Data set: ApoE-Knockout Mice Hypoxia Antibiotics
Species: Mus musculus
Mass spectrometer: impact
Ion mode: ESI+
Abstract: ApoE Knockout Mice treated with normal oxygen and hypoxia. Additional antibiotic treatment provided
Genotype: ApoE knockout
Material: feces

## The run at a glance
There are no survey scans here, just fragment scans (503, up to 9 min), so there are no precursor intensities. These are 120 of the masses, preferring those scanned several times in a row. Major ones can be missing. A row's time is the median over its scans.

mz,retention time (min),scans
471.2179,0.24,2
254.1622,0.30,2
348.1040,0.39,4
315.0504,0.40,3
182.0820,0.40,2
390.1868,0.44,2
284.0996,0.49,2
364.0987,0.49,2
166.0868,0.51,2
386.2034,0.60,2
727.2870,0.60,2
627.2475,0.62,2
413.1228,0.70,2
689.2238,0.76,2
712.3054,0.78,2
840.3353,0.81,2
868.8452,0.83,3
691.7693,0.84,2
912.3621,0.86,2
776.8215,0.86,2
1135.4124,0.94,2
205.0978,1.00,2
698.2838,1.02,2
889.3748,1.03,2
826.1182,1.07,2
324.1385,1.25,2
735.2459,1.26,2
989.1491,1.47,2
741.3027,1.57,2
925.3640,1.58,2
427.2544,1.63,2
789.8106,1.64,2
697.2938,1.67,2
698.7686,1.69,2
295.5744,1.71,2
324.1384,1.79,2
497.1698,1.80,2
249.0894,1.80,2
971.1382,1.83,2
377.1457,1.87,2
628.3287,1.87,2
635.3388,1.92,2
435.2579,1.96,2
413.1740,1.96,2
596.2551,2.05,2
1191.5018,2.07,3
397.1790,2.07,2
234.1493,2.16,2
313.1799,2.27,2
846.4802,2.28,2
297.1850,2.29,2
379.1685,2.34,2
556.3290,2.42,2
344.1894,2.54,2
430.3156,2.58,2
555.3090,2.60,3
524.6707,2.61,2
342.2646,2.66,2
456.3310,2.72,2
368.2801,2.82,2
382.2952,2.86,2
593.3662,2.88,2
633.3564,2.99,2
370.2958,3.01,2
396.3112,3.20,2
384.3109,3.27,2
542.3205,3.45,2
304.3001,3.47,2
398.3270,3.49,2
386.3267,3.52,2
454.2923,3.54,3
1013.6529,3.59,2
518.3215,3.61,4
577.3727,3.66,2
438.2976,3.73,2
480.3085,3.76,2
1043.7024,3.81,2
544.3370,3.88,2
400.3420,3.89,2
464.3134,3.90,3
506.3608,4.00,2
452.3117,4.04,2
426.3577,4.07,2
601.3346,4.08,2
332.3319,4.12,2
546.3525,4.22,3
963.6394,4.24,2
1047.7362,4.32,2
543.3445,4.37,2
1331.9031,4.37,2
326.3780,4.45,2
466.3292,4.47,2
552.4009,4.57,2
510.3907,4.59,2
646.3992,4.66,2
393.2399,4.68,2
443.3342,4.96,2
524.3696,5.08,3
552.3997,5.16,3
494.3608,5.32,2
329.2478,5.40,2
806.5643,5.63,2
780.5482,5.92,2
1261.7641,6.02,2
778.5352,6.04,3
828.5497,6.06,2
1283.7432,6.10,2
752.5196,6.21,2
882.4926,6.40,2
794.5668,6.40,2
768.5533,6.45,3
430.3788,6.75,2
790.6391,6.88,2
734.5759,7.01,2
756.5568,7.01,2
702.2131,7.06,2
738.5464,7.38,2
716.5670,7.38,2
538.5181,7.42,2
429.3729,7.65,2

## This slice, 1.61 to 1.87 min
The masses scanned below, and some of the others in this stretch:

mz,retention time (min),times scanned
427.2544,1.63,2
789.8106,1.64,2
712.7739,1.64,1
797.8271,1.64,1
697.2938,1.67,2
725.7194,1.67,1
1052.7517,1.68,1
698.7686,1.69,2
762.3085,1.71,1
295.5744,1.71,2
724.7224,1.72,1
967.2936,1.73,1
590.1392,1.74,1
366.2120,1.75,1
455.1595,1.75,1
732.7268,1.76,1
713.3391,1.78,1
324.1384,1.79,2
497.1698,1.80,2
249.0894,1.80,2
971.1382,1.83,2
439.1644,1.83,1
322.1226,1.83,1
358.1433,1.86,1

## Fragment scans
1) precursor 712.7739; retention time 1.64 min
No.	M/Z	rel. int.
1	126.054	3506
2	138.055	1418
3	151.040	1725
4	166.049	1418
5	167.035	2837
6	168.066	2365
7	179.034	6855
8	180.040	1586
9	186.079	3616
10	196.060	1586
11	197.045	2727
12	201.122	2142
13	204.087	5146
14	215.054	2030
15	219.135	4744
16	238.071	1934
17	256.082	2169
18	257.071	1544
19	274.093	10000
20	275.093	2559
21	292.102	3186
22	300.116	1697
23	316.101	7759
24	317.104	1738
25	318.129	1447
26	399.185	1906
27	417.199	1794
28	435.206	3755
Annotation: Low-mass fragments fit 168.066 C8H10NO3+, 138.055 C7H8NO2+.

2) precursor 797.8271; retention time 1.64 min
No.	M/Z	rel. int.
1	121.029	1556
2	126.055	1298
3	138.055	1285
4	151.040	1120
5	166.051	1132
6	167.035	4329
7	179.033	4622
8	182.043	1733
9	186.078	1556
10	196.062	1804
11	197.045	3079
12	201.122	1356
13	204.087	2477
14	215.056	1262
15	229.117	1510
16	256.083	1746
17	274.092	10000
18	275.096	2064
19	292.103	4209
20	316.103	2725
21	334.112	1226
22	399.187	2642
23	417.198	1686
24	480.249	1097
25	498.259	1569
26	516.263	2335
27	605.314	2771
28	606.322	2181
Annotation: Low-mass fragments fit 138.055 C7H8NO2+, 126.055 C6H8NO2+.

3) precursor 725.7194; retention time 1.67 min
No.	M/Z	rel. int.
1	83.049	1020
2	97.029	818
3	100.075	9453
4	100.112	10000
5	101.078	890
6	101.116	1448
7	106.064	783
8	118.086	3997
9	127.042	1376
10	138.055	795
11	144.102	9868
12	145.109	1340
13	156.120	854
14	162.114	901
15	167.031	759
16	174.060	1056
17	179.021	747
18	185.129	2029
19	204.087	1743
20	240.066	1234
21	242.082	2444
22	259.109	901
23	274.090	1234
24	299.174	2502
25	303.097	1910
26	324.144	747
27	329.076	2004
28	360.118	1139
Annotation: Low-mass fragments fit 118.086 C5H12NO2+, 100.112 C6H14N+, 97.029 C5H5O2+.

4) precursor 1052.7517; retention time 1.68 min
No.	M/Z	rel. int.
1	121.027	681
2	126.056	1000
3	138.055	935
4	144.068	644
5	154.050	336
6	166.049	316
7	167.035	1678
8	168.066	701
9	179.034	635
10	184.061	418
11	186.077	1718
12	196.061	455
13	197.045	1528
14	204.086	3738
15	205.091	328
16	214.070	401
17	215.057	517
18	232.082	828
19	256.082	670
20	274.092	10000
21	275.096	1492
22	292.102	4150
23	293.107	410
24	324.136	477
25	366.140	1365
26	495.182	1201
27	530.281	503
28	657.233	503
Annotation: Low-mass fragments fit 168.066 C8H10NO3+, 126.056 C6H8NO2+.

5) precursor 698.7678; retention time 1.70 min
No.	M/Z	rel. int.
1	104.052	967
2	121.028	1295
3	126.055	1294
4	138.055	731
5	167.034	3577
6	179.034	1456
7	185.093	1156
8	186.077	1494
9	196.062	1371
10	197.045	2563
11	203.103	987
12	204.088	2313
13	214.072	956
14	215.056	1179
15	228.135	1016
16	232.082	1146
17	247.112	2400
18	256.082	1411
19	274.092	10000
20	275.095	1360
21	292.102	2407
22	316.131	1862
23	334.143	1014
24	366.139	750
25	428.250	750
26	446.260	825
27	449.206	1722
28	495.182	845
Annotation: Low-mass fragments fit 126.055 C6H8NO2+.

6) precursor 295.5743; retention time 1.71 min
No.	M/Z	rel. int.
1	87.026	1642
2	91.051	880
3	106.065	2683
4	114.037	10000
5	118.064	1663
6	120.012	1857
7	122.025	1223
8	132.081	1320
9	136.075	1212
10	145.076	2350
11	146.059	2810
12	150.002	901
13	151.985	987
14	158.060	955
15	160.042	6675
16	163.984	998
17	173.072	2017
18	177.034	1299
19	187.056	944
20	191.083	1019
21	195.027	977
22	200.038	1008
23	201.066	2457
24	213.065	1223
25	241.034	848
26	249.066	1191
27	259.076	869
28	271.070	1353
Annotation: Unknown.

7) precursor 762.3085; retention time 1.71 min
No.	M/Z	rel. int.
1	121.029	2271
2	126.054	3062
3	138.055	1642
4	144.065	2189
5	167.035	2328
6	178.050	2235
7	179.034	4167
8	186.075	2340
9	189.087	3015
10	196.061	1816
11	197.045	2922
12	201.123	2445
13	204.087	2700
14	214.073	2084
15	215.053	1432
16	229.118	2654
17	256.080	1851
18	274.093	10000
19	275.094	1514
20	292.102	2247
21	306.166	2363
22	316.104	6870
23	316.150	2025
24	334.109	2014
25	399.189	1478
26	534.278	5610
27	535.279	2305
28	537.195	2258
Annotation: Low-mass fragments fit 144.065 C6H10NO3+, 138.055 C7H8NO2+.

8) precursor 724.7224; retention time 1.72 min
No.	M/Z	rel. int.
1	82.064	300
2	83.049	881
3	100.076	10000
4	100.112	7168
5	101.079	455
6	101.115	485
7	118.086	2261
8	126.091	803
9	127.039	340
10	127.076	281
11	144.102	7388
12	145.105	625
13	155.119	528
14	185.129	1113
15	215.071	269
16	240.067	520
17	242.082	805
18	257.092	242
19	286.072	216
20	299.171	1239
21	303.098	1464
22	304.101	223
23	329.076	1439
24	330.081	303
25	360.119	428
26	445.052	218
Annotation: Low-mass fragments fit 155.119 C8H15N2O+, 144.102 C7H14NO2+, 126.091 C7H12NO+, 118.086 C5H12NO2+, 100.112 C6H14N+.

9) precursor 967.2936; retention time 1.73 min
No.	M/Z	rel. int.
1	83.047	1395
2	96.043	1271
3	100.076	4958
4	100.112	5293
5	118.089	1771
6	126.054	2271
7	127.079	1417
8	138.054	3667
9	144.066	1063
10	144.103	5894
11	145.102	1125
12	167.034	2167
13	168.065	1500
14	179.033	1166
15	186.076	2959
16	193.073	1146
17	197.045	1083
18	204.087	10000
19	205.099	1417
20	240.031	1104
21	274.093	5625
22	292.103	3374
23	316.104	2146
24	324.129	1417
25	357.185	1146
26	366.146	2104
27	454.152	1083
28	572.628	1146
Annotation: Best ion formula, uncertain: C32H59N2O29S+. (p = 0.58) Likely class: Organooxygen compounds.

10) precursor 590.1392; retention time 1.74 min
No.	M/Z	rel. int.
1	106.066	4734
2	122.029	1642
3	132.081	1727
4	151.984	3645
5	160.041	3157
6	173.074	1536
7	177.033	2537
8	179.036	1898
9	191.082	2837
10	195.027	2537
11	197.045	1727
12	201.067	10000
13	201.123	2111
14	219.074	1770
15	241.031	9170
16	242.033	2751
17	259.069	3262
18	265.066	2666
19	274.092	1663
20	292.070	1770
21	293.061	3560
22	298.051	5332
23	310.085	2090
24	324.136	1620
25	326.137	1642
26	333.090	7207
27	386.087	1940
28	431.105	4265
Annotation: Ion C22H32N5O8S3+, likely [M+H]+ of C22H31N5O8S3; structure open. (p = 0.78).
Structure candidates for C22H31N5O8S3 [M+H]+, most likely first:
- CC1(C)SC(C(NC(=O)C(N)c2ccccc2)C(=O)NC(CSSCC(N)C(=O)O)C(=O)O)NC1C(=O)O (in silico), p=0.21
- something else, p=0.79

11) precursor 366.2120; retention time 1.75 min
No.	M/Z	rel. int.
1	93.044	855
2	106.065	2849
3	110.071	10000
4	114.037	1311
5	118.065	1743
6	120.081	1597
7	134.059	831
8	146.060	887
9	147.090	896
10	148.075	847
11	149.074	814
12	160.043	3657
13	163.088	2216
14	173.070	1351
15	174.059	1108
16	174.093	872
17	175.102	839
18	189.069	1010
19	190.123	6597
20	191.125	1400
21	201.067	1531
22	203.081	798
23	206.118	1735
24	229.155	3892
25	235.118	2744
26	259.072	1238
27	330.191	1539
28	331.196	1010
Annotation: Neutral losses: 2 H2O to 330.191. Ion C17H28N5O4+, likely [M+H]+ of C17H27N5O4; structure open. A better scan would help confirm this. (p = 0.85).
Structure candidates for C17H27N5O4 [M+H]+, most likely first:
- CC(C)CC(NC(=O)C1CCCN1C(=O)C(N)Cc1cnc[nH]1)C(=O)O, p=0.09
- CCC(C)C(NC(=O)C1CCCN1C(=O)C(N)Cc1cnc[nH]1)C(=O)O, p=0.03
- something else, p=0.88

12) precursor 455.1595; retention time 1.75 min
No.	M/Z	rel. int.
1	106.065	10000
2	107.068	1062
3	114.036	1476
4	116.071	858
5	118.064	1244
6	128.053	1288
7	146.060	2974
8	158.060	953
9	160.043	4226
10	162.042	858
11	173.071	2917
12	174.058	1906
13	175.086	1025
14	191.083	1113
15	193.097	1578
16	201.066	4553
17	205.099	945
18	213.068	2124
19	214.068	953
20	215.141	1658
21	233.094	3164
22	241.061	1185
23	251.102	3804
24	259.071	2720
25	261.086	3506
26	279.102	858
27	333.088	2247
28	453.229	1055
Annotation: Ion C19H27N4O7S+, likely [M+H]+ of C19H26N4O7S; structure open. (p = 0.81).
Structure candidates for C19H26N4O7S [M+H]+, most likely first:
- CC1(C)SC(C(NC(=O)C(N)c2ccccc2)C(=O)NC(CO)C(=O)O)NC1C(=O)O (in silico), p=0.15
- something else, p=0.85

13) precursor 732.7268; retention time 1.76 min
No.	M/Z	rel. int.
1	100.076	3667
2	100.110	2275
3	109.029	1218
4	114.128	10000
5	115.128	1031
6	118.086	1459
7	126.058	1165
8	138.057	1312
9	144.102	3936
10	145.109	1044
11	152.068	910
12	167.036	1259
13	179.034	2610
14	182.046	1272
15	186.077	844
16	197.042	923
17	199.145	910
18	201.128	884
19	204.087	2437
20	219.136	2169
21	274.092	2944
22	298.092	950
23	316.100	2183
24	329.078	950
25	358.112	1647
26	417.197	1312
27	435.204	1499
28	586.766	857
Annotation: Low-mass fragments fit 118.086 C5H12NO2+, 114.128 C7H16N+, 109.029 C6H5O2+, 100.076 C5H10NO+.

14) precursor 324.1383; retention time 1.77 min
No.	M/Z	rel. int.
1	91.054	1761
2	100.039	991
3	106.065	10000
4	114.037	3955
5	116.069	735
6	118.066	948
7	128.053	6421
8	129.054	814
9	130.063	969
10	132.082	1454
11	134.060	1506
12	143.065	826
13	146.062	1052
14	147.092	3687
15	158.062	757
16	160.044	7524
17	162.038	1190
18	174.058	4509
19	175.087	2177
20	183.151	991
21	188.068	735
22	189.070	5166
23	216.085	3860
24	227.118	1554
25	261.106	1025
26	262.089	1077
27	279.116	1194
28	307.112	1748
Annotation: Neutral losses: NH3 to 307.112, CH3NO to 279.116. [M+H]+ of C15H21N3O3S, probably CC1(C)SC(CNC(=O)C(N)c2ccccc2)NC1C(=O)O. (p = 0.77).
Structure candidates for C15H21N3O3S [M+H]+, most likely first:
- CC1(C)SC(CNC(=O)C(N)c2ccccc2)NC1C(=O)O, p=0.77
- something else, p=0.23

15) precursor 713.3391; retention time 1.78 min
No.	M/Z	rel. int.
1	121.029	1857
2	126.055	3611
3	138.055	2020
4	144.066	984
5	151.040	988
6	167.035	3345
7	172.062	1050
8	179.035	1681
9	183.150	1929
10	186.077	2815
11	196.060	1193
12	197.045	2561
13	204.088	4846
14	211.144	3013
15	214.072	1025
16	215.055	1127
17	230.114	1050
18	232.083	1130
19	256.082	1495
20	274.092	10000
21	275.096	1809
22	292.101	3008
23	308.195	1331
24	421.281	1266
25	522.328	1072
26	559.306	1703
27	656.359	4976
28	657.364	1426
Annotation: Low-mass fragments fit 144.066 C6H10NO3+, 126.055 C6H8NO2+.

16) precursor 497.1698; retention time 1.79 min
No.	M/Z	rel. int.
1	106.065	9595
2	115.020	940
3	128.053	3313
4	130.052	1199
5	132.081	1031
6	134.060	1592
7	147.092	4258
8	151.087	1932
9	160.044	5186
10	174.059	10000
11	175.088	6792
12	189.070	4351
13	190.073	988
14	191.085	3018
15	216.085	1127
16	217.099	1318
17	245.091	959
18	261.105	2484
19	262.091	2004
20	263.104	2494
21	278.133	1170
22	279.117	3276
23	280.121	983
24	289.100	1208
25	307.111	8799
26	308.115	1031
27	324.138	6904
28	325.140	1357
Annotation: Probably not a sample metabolite as such: calcium adduct ion, CaC17H35N3O9S+. (p = 0.57)

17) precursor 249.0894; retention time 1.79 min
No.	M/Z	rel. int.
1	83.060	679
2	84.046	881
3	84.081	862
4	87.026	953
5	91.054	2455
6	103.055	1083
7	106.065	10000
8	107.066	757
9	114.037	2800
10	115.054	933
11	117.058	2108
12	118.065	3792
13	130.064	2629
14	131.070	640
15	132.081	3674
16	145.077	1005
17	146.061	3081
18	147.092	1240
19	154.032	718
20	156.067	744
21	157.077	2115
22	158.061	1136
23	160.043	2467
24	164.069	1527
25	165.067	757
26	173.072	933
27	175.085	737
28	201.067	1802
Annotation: Low-mass fragments fit 147.092 C9H11N2+, 132.081 C9H10N+, 118.065 C8H8N+, 106.065 C7H8N+, 91.054 C7H7+. Commonly read as 91.054 (benzyl or tropylium), though other structures fit. Candidate ion formulas, none certain: C12H14ClN4+ 0.15.

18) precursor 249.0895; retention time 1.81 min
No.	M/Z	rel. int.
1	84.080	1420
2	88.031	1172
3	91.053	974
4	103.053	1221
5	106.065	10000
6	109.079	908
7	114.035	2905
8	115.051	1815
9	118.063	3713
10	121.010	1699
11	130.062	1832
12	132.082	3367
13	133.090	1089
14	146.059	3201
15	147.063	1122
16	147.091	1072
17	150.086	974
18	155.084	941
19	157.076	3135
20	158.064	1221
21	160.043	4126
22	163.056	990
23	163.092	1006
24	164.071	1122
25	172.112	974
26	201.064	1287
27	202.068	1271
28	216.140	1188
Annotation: Low-mass fragments fit 172.112 C12H14N+, 157.076 C10H9N2+, 132.082 C9H10N+, 106.065 C7H8N+, 84.080 C5H10N+.

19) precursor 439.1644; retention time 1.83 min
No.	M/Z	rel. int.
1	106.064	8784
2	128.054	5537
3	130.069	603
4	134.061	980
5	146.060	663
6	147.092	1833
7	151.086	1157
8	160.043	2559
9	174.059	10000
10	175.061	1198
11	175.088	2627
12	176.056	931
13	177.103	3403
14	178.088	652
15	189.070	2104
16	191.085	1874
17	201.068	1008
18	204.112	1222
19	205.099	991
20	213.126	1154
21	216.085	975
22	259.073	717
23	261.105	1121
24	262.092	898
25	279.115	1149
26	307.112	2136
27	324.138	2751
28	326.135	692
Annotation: Ion C19H27N4O6S+, likely [M+H]+ of C19H26N4O6S; structure open. (p = 0.85) Likely class: Carboxylic acids and derivatives. A better scan would help confirm this.

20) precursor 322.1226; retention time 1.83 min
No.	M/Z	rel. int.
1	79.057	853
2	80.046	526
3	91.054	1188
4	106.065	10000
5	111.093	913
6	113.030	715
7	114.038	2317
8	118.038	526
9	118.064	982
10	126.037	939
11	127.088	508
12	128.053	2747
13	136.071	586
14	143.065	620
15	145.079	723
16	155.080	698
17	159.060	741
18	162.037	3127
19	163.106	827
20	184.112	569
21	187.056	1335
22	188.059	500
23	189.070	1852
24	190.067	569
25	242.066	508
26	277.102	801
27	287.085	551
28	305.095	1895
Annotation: Neutral losses: NH3 to 305.095. Ion C15H20N3O3S+, likely [M+H]+ of C15H19N3O3S; structure open. (p = 0.85)

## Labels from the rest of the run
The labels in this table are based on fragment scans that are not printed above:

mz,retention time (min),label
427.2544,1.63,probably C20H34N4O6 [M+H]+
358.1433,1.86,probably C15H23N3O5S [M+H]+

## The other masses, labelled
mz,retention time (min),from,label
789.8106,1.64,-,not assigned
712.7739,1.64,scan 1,not assigned
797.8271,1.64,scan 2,not assigned
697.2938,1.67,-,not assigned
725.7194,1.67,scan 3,not assigned
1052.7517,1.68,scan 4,not assigned
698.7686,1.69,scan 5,not assigned
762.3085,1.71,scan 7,not assigned
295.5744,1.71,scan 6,not assigned
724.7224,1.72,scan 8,not assigned
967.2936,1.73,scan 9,tentatively C32H59N2O29S+
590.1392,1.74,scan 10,probably C22H31N5O8S3 [M+H]+
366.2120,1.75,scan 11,probably C17H27N5O4 [M+H]+
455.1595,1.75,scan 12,probably C19H26N4O7S [M+H]+
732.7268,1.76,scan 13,not assigned
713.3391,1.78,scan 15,not assigned
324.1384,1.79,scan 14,"likely CC1(C)SC(CNC(=O)C(N)c2ccccc2)NC1C(=O)O, C15H21N3O3S [M+H]+"
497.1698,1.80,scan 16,probably a calcium adduct ion
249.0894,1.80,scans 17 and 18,not assigned
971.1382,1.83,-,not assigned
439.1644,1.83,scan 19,probably C19H26N4O6S [M+H]+
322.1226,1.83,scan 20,probably C15H19N3O3S [M+H]+